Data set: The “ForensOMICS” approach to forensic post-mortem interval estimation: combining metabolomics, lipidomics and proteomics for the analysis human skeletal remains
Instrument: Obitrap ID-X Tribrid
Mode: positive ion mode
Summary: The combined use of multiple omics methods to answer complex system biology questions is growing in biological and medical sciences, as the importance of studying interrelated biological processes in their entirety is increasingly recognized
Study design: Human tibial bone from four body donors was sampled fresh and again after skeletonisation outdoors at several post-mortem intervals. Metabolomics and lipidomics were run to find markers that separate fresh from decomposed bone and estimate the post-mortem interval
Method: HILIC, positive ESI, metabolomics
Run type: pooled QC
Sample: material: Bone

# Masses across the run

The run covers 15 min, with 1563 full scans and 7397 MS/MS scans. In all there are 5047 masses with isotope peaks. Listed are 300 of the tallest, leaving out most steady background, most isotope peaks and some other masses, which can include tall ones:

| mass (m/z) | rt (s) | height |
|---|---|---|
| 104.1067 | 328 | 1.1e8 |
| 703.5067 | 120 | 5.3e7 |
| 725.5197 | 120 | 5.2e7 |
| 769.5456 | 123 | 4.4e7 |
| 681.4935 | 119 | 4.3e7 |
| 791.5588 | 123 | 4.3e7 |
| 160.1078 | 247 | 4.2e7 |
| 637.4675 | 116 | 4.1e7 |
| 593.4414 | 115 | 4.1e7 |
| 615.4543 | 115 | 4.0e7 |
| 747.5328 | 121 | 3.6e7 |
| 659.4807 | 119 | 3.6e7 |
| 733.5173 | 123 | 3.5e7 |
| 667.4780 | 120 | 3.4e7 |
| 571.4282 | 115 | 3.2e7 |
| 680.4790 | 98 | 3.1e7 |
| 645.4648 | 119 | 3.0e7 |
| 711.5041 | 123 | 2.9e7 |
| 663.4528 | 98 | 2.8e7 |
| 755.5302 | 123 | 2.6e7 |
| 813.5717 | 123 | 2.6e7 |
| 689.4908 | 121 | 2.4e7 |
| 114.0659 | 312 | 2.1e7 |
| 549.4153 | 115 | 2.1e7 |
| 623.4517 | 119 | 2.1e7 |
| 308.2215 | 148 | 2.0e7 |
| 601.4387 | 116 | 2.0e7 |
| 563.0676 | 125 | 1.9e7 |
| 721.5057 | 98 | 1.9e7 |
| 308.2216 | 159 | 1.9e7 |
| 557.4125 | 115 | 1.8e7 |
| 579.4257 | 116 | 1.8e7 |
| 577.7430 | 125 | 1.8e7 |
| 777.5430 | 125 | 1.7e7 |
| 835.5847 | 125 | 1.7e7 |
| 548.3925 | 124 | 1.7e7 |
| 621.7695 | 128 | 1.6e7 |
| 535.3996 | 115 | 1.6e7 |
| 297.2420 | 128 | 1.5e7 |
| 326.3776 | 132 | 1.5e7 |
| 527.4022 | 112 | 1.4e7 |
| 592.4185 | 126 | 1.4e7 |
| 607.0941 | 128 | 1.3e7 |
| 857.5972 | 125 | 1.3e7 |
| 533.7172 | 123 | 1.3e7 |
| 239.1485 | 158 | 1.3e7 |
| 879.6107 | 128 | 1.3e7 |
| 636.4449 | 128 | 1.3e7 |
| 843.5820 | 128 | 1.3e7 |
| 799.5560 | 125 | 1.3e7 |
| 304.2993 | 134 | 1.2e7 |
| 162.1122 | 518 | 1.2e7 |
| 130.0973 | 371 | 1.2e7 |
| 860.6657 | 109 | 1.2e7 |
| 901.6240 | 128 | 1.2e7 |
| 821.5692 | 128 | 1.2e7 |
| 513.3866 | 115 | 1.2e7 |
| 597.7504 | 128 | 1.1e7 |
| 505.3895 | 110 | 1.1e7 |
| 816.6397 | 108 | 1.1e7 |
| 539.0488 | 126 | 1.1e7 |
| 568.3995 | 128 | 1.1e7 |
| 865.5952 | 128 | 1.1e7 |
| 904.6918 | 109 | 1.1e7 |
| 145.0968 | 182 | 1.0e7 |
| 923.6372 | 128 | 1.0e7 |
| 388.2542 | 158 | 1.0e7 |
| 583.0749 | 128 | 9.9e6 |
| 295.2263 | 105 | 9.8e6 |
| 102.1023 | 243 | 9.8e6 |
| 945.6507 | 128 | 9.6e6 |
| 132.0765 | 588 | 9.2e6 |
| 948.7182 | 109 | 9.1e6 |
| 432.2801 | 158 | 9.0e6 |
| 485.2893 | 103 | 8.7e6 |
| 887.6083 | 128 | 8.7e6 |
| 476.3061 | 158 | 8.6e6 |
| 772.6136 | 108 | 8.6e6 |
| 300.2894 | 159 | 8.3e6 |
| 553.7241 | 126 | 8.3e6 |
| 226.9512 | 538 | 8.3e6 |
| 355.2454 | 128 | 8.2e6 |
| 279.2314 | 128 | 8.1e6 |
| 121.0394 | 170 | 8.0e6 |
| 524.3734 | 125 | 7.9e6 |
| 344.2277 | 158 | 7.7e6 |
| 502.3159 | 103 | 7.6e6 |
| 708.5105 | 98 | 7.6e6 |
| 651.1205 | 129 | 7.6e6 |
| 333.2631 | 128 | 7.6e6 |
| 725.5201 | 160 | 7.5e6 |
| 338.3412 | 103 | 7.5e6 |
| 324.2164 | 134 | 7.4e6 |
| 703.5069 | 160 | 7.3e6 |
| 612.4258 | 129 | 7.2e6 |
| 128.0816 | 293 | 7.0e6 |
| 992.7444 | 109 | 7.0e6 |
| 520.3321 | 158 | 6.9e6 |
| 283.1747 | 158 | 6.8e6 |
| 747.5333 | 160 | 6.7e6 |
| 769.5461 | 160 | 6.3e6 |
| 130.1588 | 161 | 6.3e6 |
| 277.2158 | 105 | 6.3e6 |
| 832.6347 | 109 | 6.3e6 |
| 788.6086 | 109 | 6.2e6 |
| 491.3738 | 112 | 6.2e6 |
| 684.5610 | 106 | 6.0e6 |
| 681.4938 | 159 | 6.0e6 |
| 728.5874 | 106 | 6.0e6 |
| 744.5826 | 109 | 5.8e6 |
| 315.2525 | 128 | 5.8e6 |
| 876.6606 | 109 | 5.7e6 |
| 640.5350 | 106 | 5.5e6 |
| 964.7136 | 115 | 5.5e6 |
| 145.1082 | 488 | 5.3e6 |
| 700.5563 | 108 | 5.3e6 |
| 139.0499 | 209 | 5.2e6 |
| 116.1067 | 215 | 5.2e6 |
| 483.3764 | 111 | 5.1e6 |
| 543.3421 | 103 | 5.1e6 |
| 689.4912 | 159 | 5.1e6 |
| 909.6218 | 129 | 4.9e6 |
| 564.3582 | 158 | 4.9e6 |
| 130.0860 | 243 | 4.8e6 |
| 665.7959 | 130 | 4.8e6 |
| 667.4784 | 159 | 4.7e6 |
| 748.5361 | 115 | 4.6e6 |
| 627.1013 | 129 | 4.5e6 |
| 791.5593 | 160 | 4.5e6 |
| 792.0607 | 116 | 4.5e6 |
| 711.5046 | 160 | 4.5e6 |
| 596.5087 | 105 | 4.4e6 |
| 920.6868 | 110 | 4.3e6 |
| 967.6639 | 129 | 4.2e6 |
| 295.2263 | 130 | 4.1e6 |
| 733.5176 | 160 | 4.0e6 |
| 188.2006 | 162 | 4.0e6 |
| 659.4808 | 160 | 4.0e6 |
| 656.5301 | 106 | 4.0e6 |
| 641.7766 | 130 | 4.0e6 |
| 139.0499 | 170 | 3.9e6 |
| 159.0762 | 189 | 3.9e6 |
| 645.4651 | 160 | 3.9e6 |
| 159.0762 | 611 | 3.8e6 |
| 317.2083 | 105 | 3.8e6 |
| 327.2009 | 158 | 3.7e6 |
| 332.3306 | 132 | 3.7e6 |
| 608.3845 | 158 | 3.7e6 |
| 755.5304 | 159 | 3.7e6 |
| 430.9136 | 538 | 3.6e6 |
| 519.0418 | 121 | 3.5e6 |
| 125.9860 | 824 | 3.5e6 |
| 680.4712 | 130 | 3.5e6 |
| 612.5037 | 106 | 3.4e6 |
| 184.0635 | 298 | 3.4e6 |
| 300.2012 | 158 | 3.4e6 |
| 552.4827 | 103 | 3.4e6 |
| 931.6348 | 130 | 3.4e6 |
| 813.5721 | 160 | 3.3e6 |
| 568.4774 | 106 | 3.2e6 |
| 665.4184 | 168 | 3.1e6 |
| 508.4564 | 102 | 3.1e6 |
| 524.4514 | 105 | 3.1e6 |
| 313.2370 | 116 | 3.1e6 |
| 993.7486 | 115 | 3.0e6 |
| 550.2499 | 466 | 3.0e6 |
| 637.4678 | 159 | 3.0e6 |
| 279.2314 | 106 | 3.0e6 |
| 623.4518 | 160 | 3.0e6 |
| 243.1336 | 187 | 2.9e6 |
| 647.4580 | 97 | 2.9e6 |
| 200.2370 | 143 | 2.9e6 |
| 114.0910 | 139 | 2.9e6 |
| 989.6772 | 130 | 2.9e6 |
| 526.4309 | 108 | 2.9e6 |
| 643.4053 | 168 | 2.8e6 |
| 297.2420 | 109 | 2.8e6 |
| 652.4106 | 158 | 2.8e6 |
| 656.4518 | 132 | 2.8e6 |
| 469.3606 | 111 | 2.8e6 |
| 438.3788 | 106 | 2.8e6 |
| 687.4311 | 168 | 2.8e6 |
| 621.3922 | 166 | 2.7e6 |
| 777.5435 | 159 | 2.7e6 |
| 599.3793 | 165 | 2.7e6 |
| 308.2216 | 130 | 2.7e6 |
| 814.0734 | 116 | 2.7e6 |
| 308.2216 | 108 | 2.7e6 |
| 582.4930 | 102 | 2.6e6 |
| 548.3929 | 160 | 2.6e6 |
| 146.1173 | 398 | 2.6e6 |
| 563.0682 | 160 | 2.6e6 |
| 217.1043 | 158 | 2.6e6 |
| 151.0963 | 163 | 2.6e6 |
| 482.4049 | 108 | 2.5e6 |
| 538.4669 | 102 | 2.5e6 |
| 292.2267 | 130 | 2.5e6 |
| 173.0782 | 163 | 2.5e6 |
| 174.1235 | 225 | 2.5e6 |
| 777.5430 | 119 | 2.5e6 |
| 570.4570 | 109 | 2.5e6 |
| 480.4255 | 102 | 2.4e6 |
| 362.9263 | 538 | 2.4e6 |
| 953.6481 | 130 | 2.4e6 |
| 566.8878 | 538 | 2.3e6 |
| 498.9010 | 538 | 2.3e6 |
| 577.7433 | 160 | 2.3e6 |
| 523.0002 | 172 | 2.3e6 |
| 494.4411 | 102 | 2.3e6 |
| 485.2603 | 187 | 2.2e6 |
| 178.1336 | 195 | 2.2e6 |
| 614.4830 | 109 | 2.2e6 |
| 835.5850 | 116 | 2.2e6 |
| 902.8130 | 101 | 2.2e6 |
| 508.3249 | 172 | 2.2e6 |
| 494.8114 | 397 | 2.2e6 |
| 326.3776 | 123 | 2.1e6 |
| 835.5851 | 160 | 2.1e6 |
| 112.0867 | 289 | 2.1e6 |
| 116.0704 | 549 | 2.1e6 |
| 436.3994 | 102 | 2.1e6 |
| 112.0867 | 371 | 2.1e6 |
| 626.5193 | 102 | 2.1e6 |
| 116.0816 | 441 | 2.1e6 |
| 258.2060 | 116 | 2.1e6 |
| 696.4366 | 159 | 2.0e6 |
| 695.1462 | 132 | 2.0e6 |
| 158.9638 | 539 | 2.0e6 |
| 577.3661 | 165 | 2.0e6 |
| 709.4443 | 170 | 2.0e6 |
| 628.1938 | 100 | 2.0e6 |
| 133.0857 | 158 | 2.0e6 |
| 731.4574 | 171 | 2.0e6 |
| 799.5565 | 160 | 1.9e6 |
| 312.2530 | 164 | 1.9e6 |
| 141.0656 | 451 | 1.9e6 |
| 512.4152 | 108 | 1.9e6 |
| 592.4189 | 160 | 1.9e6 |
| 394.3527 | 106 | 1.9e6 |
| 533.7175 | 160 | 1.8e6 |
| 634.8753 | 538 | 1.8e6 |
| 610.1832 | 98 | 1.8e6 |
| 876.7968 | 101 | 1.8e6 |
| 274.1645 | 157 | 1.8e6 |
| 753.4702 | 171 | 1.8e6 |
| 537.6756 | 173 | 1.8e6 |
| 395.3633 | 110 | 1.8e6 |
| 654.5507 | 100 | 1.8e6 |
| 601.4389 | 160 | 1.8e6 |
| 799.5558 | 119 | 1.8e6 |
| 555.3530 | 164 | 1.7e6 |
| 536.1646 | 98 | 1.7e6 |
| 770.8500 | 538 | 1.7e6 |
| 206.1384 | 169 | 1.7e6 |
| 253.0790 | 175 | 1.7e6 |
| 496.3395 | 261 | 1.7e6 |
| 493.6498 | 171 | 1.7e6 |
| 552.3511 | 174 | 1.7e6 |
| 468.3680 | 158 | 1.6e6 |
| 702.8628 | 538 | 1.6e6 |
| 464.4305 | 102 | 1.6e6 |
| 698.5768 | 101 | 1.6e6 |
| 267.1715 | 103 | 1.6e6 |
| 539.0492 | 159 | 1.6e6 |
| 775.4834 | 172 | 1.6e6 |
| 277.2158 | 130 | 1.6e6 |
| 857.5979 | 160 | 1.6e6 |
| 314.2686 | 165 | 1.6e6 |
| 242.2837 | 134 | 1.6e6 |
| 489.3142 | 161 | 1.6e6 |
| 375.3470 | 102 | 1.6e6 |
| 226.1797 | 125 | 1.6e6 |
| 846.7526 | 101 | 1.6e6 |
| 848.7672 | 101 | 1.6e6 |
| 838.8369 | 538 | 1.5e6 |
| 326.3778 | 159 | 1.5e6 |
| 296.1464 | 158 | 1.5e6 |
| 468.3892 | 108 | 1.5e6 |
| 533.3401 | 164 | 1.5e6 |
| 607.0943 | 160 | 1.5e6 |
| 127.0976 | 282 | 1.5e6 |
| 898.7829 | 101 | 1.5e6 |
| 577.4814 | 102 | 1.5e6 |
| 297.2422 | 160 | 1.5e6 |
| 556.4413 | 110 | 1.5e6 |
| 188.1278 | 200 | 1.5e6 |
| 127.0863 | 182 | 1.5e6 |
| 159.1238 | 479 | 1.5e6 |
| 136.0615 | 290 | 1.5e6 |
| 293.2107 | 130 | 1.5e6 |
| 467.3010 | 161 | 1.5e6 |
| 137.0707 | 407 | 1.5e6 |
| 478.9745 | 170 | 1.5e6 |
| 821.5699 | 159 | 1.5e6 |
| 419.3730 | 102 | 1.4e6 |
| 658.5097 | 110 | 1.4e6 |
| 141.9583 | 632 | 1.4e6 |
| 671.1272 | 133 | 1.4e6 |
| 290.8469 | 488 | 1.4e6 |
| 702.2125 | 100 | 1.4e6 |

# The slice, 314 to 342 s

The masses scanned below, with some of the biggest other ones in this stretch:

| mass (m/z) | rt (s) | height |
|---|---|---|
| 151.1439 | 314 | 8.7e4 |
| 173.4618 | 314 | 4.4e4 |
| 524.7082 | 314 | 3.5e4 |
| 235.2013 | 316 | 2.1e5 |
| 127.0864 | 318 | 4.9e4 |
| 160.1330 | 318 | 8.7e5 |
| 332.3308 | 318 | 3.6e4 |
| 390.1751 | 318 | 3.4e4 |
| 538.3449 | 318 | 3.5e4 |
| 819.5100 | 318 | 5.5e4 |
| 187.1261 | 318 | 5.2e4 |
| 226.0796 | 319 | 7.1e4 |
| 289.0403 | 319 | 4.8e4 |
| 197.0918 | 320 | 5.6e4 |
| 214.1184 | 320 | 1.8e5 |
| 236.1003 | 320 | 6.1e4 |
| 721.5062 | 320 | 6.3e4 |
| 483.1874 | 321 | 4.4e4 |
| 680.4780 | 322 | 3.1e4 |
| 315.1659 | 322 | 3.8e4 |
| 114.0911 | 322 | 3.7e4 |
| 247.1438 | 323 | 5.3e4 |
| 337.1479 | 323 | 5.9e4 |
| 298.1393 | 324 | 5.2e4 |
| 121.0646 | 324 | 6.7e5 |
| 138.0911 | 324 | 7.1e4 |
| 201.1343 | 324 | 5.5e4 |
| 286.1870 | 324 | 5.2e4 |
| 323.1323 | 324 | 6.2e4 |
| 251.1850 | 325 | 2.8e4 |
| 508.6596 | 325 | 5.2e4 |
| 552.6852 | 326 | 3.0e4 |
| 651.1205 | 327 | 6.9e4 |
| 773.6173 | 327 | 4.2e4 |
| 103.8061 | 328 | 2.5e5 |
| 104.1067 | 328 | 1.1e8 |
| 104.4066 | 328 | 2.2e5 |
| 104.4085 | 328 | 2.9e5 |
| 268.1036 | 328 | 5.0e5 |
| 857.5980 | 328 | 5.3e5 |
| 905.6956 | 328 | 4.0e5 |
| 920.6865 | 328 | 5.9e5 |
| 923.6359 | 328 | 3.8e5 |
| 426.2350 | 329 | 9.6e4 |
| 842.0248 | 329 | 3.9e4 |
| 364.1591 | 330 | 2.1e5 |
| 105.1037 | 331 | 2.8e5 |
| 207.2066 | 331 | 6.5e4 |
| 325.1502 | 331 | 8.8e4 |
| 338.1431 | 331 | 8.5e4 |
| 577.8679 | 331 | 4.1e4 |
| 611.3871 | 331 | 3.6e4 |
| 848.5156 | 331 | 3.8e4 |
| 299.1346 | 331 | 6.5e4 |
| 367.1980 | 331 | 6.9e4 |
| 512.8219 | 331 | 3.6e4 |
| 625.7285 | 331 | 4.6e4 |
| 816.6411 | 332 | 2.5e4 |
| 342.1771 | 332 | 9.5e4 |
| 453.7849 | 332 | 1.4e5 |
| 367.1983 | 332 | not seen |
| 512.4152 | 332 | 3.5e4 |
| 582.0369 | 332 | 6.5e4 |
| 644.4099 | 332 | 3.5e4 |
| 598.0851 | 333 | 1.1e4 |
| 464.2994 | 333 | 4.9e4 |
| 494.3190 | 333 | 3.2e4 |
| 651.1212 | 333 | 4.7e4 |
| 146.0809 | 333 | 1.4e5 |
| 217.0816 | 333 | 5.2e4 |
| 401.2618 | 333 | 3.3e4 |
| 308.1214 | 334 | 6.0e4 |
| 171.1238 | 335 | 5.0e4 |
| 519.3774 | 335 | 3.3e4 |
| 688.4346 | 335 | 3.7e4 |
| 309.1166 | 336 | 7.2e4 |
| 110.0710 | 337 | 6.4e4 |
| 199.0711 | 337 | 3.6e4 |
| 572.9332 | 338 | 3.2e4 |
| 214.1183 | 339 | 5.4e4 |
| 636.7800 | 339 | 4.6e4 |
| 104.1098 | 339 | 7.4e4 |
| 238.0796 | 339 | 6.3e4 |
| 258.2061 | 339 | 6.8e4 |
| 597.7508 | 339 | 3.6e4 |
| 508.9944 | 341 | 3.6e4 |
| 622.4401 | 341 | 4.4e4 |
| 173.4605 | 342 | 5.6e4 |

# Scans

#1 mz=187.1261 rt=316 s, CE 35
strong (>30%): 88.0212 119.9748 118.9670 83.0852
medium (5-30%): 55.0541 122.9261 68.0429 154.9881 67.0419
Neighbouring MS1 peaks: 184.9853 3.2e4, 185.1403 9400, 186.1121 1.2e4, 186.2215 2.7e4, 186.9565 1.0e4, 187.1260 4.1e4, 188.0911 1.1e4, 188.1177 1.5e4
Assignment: [M+H]+ of C9H18N2S; a weak lead is 3-cyclohexyl-1,1-dimethylthiourea, CN(C)C(=S)NC1CCCCC1 or something close to it. (p = 0.52).
Candidates for C9H18N2S [M+H]+, with the chance of each:
  3-cyclohexyl-1,1-dimethylthiourea, CN(C)C(=S)NC1CCCCC1 (41%)
  other (59%)
Fragment ions:
  88.0212: C3H6NS+ (loss of C6H13N)
  83.0852: C6H11+ (loss of C3H8N2S)
  55.0541: C4H7+ (loss of C5H12N2S)

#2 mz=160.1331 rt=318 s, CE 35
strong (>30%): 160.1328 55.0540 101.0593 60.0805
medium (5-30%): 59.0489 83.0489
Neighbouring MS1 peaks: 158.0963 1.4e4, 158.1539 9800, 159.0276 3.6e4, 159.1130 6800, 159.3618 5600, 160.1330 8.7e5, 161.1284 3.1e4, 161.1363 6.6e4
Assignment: Ion formula C8H18NO2+; adduct and structure open. Possibly formed in the source. (p = 1.00).
Fragment ions:
  160.1328: precursor
  101.0593: C5H9O2+ (loss of C3H9N)
  83.0489: C5H7O+
  60.0805: C3H10N+ (loss of C5H8O2)
  59.0489: C3H7O+ (loss of C5H11NO)
  55.0540: C4H7+ (loss of C4H11NO2)

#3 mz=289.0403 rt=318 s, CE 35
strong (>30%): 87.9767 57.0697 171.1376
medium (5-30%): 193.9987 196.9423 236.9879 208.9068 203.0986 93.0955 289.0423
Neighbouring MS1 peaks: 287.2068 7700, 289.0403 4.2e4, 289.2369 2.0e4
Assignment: Not annotated.

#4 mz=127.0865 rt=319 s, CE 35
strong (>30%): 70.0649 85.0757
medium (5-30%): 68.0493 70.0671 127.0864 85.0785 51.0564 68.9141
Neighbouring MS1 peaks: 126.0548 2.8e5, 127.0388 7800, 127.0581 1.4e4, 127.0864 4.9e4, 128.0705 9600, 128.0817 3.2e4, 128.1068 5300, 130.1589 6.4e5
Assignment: Ion formula C6H11N2O+; adduct and structure open. (p = 1.00).
Fragment ions:
  127.0864: precursor
  85.0757: C4H9N2+ (loss of C2H2O)
  70.0649: C4H8N+ (loss of C2H3NO)
  68.0493: C4H6N+ (loss of C2H5NO)

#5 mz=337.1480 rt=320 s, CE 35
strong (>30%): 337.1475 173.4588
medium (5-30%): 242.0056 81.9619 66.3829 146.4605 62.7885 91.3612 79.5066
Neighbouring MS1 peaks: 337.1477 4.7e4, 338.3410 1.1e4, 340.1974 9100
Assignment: Ion formula C13H22N4NaO5+; adduct and structure open. This ion alone may not settle the call. Much of the strong signal is not assigned to this ion.

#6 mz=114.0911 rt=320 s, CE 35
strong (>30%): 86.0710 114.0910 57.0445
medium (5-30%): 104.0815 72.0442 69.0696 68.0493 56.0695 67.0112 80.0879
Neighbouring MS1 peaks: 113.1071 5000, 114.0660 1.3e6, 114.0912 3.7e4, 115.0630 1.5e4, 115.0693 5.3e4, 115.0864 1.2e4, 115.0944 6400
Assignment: Ion formula C6H12NO+; adduct and structure open. A better scan would help confirm this. The spectrum may be mixed.

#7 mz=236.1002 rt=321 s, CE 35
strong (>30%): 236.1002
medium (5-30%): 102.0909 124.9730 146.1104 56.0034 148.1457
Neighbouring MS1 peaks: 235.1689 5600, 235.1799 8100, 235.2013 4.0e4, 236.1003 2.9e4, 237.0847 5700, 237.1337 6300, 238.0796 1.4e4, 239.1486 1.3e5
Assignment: Ion formula C9H15N3NaO3+; adduct and structure open. This ion alone may not settle the call.

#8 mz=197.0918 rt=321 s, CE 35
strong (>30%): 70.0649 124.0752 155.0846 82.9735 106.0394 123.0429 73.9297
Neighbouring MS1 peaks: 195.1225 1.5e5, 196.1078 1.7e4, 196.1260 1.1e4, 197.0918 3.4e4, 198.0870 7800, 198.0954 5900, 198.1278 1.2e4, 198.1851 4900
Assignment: Tentative composition C9H13N2O3+. (p = 0.82).
Fragment ions:
  124.0752: C7H10NO+ (loss of C2H3NO2)
  123.0429: C7H7O2+ (loss of C2H6N2O)
  70.0649: C4H8N+ (loss of C5H5NO3)

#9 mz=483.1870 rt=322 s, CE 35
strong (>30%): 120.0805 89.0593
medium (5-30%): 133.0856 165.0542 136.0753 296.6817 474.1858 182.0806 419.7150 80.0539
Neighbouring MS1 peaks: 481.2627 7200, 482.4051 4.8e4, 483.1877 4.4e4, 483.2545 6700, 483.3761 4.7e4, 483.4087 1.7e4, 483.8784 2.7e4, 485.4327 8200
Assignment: Ranked ion formulas (unconfirmed): C24H27N4O7+, score 0.11. The spectrum may be mixed.

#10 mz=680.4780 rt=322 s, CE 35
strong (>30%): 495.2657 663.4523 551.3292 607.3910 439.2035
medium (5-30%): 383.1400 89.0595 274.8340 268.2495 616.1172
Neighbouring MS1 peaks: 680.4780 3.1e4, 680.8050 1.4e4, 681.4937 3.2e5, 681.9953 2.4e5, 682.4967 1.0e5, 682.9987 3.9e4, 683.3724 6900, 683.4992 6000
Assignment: [M+NH4]+ of C42H63O4P; best candidate, uncertain: Tris(2,4-di-tert-butylphenyl)phosphate, CC(C)(C)c1ccc(OP(=O)(Oc2ccc(C(C)(C)C)cc2C(C)(C)C)Oc2ccc(C(C)(C)C)cc2C(C)(C)C)c(C(C)(C)C)c1.

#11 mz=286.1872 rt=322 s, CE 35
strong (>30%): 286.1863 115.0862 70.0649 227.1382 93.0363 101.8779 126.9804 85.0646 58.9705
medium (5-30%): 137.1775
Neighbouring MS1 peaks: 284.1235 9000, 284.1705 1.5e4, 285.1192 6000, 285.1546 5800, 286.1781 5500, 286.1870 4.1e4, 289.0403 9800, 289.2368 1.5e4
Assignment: Tentative composition C12H24N5O3+. A better scan would help confirm this. (p = 0.79).
Fragment ions:
  286.1863: precursor
  227.1382: C11H19N2O3+ (loss of CH5N3)
  115.0862: C5H11N2O+ (loss of C7H13N3O2)
  85.0646: C5H9O+
  70.0649: C4H8N+

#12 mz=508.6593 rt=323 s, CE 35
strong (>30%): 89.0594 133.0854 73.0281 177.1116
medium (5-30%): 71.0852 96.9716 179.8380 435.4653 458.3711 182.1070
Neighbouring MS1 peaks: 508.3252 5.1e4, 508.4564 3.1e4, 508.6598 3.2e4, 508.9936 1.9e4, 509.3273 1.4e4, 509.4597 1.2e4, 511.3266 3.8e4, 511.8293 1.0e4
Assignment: No annotation. The spectrum may be mixed.

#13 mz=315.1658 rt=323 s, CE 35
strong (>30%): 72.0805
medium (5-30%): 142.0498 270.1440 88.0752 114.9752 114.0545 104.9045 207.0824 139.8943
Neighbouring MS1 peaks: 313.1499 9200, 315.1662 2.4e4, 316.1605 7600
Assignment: Ion formula C13H23N4O5+; adduct and structure open. (p = 0.99).
Fragment ions:
  270.1440: C12H20N3O4+ (loss of CH3NO)
  142.0498: C6H8NO3+ (loss of C7H15N3O2)
  114.0545: C5H8NO2+
  88.0752: C4H10NO+
  72.0805: C4H10N+

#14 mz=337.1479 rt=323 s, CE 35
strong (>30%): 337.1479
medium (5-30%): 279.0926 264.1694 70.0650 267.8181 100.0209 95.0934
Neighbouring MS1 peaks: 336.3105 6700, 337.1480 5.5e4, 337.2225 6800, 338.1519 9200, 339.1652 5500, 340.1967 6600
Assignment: Ion formula C13H22N4NaO5+; adduct and structure open. This ion alone may not settle the call.

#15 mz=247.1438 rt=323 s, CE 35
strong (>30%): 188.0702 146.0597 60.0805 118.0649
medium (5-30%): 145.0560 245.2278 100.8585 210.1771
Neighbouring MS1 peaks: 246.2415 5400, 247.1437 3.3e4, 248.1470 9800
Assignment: Likely Hypaphorine, C[N+](C)(C)C(Cc1c[nH]c2ccccc12)C(=O)O (C14H19N2O2, [M]+). (p = 0.87). Likely class: Carboxylic acids and derivatives.
Candidates for C14H19N2O2 [M]+, with the chance of each:
  Hypaphorine, C[N+](C)(C)C(Cc1c[nH]c2ccccc12)C(=O)O (87%)
  other (13%)
Fragment ions:
  188.0702: C11H10NO2+ from *C(Cc1c[nH]c2ccccc12)C(=O)O
  146.0597: C9H8NO+ (loss of C5H11NO)
  118.0649: C8H8N+ from *c1c[nH]c2ccccc12
  60.0805: C3H10N+ protonated trimethylamine

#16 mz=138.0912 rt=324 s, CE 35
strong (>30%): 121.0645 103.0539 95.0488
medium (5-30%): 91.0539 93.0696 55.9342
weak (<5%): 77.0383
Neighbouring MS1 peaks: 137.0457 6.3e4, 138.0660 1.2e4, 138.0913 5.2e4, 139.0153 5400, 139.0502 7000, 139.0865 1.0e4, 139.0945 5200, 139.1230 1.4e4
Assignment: Ion formula C8H12NO+; adduct and structure open. (p = 1.00). Likely class: Benzene and substituted derivatives.
Fragment ions:
  121.0645: C8H9O+ (loss of NH3)
  103.0539: C8H7+ (loss of H2O + NH3)
  95.0488: C6H7O+ (loss of C2H5N)
  93.0696: C7H9+ (loss of CH3NO)
  91.0539: C7H7+ (loss of CH5NO)
  77.0383: C6H5+ (loss of C2H7NO)

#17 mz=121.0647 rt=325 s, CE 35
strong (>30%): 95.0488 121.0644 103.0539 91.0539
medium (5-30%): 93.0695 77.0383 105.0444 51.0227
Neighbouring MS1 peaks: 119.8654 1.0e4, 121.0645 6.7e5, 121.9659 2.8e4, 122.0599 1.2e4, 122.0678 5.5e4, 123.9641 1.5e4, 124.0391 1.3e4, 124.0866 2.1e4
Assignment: Ion formula C8H9O+; adduct and structure open. (p = 1.00).
Fragment ions:
  121.0644: precursor
  103.0539: C8H7+ (loss of H2O)
  95.0488: C6H7O+ (loss of C2H2)
  93.0695: C7H9+ (loss of CO)
  91.0539: C7H7+ (loss of CH2O)
  77.0383: C6H5+ (loss of C2H4O)
  51.0227: C4H3+ (loss of C4H6O)

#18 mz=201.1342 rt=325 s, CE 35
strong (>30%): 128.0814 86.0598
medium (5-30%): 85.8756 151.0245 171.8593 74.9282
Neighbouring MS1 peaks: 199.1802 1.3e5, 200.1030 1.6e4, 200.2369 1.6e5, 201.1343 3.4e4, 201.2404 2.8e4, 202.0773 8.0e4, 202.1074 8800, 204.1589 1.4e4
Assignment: Tentative composition C8H17N4O2+. (p = 0.51).
Fragment ions:
  128.0814: C5H10N3O+ (loss of C3H7NO)
  86.0598: C4H8NO+ (loss of C4H9N3O)

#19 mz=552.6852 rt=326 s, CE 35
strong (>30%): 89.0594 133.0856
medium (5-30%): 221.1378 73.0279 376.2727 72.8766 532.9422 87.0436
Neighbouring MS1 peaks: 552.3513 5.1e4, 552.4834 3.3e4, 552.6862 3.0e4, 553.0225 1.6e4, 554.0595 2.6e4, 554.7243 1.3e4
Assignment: Unknown. The spectrum may be mixed.

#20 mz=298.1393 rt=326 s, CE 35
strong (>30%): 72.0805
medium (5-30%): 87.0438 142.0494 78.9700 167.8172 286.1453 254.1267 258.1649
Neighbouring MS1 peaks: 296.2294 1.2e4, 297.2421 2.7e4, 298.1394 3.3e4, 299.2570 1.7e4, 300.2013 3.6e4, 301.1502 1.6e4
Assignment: Tentative composition C13H20N3O5+. (p = 0.51).
Fragment ions:
  142.0494: C6H8NO3+ (loss of C7H12N2O2)
  87.0438: C4H7O2+
  72.0805: C4H10N+

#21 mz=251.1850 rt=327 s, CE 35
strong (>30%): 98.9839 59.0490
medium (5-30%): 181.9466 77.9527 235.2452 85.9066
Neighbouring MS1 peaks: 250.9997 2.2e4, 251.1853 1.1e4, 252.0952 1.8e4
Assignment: Tentative composition C12H27O5+. A better scan would help confirm this. Much of the strong signal is not assigned to this ion. The spectrum may be mixed.

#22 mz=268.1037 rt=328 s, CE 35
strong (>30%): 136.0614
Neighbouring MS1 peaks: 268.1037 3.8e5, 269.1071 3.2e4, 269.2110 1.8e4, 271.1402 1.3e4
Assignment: Ion formula C10H14N5O4+; adduct and structure open. A better scan would help confirm this. (p = 0.97).
Candidates for C10H13N5O4 [M+H]+, with the chance of each:
  2-(hydroxymethyl)-5-(2-imino-1H-purin-9-yl)oxolane-3,4-diol, N=c1nc2c(c[nH]1)ncn2C1OC(CO)C(O)C1O (14%)
  Adenosine, Nc1ncnc2c1ncn2C1OC(CO)C(O)C1O (7%)
  Nc1nncc2c1ncn2C1OC(CO)C(O)C1O (4%)
  2-(6-aminopurin-9-yl)-5-methoxyoxolane-3,4-diol, COC1OC(n2cnc3c(N)ncnc32)C(O)C1O (3%)
  other (72%)
Fragment ions:
  136.0614: C5H6N5+ (loss of C5H8O4)

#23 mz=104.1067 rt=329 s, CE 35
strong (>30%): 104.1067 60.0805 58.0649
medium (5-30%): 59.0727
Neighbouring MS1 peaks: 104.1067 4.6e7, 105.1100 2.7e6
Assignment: [M]+ of C5H14NO; a weak lead is Choline, C[N+](C)(C)CCO or something close to it. (p = 0.62).
Candidates for C5H14NO [M]+, with the chance of each:
  Choline, C[N+](C)(C)CCO (47%)
  other (53%)
Fragment ions:
  104.1067: precursor
  60.0805: C3H10N+ (loss of C2H4O)
  58.0649: C3H8N+ (loss of C2H6O)

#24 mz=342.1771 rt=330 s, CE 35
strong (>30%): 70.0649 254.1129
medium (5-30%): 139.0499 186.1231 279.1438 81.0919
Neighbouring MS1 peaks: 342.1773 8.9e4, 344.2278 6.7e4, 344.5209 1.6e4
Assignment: No annotation.

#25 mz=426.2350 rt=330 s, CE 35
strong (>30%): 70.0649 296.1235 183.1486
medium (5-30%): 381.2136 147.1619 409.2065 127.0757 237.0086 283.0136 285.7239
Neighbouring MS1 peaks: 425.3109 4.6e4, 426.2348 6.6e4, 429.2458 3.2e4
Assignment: Precursor loses CH3NO to 381.2136.

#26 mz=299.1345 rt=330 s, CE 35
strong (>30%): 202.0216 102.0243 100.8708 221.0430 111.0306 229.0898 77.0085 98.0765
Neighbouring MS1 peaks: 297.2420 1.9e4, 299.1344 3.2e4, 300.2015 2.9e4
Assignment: Tentative composition C12H19N4O5+. A better scan would help confirm this. Much of the strong signal is not assigned to this ion.

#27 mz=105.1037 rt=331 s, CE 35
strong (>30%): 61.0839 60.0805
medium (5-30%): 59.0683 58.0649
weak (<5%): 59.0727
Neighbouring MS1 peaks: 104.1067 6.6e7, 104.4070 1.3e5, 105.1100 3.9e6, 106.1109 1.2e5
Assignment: Not annotated. The spectrum may be mixed.

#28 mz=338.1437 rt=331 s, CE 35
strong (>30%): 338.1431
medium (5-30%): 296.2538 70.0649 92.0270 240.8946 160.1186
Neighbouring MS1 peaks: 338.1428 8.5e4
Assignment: Tentative composition C12H21N5NaO5+. This ion alone may not settle the call.

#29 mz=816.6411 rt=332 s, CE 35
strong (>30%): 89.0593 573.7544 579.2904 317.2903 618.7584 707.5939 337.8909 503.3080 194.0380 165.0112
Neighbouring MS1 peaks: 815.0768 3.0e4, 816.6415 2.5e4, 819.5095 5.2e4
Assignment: Tentative composition C42H90NO13+. A better scan would help confirm this.

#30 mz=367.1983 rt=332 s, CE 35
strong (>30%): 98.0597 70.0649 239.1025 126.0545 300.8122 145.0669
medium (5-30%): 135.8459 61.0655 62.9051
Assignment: Tentative composition C17H27N4O5+. A better scan would help confirm this. (p = 0.64).
Candidates for C17H26N4O5 [M+H]+, with the chance of each:
  O=CN1CCCC1C(=O)N1CC(O)CC1C(=O)NCC(=O)N1CCCC1 (in silico) (10%)
  other (90%)
Fragment ions:
  239.1025: C11H15N2O4+ (loss of C6H12N2O)
  126.0545: C6H8NO2+
  98.0597: C5H8NO+
  70.0649: C4H8N+
  61.0655: C3H9O+

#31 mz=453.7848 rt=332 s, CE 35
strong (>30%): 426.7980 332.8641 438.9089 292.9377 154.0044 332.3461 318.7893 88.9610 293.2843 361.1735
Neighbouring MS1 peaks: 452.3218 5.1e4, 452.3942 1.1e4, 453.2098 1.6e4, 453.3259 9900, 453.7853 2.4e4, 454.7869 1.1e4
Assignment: Likely inorganic or metal-containing ion. A better scan would help confirm this. (p = 0.78) The spectrum may be mixed.

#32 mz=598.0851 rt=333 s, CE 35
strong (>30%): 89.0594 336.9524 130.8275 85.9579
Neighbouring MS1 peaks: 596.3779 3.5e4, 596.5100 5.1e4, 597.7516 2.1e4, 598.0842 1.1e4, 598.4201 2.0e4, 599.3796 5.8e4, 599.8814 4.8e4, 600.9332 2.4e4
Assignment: Likely inorganic or metal-containing ion. (p = 0.65) The spectrum may be mixed.

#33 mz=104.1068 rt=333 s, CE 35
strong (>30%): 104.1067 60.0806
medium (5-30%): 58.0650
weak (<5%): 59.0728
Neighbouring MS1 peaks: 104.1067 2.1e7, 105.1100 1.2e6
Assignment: [M]+ of C5H14NO; a weak lead is Choline, C[N+](C)(C)CCO or something close to it. (p = 0.62). Likely class: Organonitrogen compounds.
Candidates for C5H14NO [M]+, with the chance of each:
  Choline, C[N+](C)(C)CCO (47%)
  other (53%)
Fragment ions:
  104.1067: precursor
  60.0806: C3H10N+ (loss of C2H4O)
  58.0650: C3H8N+ (loss of C2H6O)

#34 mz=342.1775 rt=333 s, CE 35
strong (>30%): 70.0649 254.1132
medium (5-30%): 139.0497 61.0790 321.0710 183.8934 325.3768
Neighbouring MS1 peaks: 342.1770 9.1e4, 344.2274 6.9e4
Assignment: No confident match or formula.

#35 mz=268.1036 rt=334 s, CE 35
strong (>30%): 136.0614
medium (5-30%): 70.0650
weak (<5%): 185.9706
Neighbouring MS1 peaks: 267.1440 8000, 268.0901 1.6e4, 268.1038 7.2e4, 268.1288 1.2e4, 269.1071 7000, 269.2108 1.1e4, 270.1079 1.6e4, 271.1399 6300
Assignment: Tentative composition C10H14N5O4+. (p = 0.88).
Candidates for C10H13N5O4 [M+H]+, with the chance of each:
  2-(hydroxymethyl)-5-(2-imino-1H-purin-9-yl)oxolane-3,4-diol, N=c1nc2c(c[nH]1)ncn2C1OC(CO)C(O)C1O (13%)
  Adenosine, Nc1ncnc2c1ncn2C1OC(CO)C(O)C1O (7%)
  2-(6-aminopurin-9-yl)oxane-3,4,5-triol, Nc1ncnc2c1ncn2C1OCC(O)C(O)C1O (3%)
  other (77%)
Fragment ions:
  136.0614: C5H6N5+ (loss of C5H8O4)
  70.0650: C4H8N+ (loss of C6H6N4O4)

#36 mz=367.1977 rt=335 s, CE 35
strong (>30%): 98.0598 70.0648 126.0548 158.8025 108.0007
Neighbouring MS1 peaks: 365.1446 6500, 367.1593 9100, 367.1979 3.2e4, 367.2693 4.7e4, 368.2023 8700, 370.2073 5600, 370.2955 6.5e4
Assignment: Ion C17H27N4O5+, likely [M+H]+ of C17H26N4O5; structure open. A better scan would help confirm this. (p = 0.83) The spectrum may be mixed.
Candidates for C17H26N4O5 [M+H]+, with the chance of each:
  O=CN1CCCC1C(=O)N1CC(O)CC1C(=O)NCC(=O)N1CCCC1 (in silico) (15%)
  other (85%)
Fragment ions:
  126.0548: C6H8NO2+
  98.0598: C5H8NO+
  70.0648: C4H8N+

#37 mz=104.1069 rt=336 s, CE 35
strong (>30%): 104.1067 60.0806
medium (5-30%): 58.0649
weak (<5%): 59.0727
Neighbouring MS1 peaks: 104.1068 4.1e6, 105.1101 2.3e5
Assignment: [M]+ of C5H14NO; a weak lead is Choline, C[N+](C)(C)CCO or something close to it. (p = 0.62). Likely class: Organonitrogen compounds.
Candidates for C5H14NO [M]+, with the chance of each:
  Choline, C[N+](C)(C)CCO (47%)
  other (53%)
Fragment ions:
  104.1067: precursor
  60.0806: C3H10N+ (loss of C2H4O)
  58.0649: C3H8N+ (loss of C2H6O)

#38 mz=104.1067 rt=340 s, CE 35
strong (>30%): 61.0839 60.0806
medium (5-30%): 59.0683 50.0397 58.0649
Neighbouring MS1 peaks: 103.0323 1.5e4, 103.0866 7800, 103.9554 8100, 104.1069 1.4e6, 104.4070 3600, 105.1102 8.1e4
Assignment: Ion formula C5H14NO+; adduct and structure open. Much of the strong signal is not assigned to this ion.

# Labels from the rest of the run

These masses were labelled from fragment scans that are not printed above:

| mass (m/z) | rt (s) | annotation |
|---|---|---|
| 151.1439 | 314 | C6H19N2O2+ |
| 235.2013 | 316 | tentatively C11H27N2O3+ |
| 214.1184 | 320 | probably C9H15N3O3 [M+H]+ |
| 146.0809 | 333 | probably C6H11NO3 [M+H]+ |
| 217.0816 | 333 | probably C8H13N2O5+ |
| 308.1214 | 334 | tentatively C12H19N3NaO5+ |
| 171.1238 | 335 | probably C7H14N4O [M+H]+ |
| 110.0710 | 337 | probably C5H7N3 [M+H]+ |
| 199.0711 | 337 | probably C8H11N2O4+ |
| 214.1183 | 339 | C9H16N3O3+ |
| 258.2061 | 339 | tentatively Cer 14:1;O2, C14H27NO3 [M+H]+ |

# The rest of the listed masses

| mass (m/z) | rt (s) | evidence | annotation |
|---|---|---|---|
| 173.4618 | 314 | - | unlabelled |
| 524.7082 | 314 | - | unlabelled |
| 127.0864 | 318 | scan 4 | C6H11N2O+ |
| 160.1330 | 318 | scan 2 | C8H18NO2+ |
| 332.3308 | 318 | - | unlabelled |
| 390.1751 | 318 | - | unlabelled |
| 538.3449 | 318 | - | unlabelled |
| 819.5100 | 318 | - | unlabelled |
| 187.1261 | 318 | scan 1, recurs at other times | tentatively 3-cyclohexyl-1,1-dimethylthiourea or an isomer, C9H18N2S [M+H]+ (perhaps background, or a peak's tail) |
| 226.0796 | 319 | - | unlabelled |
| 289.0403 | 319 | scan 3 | unlabelled |
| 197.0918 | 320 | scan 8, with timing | probably [M+H-NH3]+ of the molecule that gives 214.1184 (C9H15N3O3) |
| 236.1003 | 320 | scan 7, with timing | probably [M+Na]+ of the molecule that gives 214.1184 (C9H15N3O3) |
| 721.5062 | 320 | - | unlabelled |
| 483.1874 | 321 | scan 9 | unlabelled |
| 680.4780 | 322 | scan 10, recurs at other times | tentatively Tris(2,4-di-tert-butylphenyl)phosphate, C42H63O4P [M+NH4]+, usually a lab contaminant (perhaps background, or a peak's tail) |
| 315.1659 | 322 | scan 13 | C13H23N4O5+ |
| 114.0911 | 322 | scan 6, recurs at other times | probably C6H12NO+ (the spectrum may be mixed) (perhaps background, or a peak's tail) |
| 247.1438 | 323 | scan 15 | likely Hypaphorine, C14H19N2O2 [M]+ |
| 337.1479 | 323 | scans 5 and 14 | probably C13H22N4NaO5+ (the spectrum may be mixed) |
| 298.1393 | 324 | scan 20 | tentatively C13H20N3O5+ |
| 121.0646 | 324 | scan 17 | C8H9O+ |
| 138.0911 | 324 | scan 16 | C8H12NO+ |
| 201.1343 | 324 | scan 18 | tentatively C8H17N4O2+ |
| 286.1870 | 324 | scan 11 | tentatively C12H24N5O3+ |
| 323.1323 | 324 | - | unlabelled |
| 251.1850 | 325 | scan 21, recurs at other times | tentatively C12H27O5+ (the spectrum may be mixed) (perhaps background, or a peak's tail) |
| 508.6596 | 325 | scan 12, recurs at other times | unlabelled (perhaps background, or a peak's tail) |
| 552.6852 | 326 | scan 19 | unlabelled |
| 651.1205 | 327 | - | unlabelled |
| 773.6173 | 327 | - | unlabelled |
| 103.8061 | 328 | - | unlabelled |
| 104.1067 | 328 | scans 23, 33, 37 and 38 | tentatively Choline or an isomer, C5H14NO [M]+ |
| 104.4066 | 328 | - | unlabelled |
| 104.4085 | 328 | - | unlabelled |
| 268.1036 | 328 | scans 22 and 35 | probably C10H14N5O4+ |
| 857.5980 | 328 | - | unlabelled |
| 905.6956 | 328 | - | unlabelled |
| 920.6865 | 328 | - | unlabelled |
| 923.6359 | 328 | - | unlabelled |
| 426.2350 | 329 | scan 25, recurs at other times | unlabelled (perhaps background, or a peak's tail) |
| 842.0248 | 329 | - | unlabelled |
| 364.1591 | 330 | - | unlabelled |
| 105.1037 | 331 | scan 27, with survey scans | probably an isotope peak of 104.1067 |
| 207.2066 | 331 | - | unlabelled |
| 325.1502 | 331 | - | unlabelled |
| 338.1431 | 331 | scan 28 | tentatively C12H21N5NaO5+ |
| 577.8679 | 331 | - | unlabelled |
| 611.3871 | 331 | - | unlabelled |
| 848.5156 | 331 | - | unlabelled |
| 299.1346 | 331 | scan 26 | tentatively C12H19N4O5+ (the spectrum may be mixed) |
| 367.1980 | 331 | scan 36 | probably C17H26N4O5 [M+H]+ (the spectrum may be mixed) |
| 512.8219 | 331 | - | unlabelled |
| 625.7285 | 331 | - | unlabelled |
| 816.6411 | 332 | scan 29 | tentatively C42H90NO13+ |
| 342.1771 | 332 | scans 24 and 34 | unlabelled |
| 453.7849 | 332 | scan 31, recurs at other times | probably an inorganic or metal-containing ion (perhaps background, or a peak's tail) |
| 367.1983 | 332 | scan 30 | tentatively C17H27N4O5+ (not in the survey scan, so doubtful) |
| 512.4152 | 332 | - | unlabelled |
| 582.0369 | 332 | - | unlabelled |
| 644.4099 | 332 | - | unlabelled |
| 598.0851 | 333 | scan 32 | probably an inorganic or metal-containing ion |
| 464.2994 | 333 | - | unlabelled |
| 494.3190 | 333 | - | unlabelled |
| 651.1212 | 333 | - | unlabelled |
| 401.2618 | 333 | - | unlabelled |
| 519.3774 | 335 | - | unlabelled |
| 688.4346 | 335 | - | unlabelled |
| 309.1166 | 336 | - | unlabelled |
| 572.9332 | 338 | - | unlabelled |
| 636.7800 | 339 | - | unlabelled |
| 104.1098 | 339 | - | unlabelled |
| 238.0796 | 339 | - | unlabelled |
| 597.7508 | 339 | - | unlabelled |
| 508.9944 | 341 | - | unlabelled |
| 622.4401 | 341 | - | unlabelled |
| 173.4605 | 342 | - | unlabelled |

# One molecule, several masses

- At 320 s, 3 masses probably come from one molecule, C9H15N3O3: 214.1184 [M+H]+, 236.1003 [M+Na]+ and 197.0918 [M+H-NH3]+.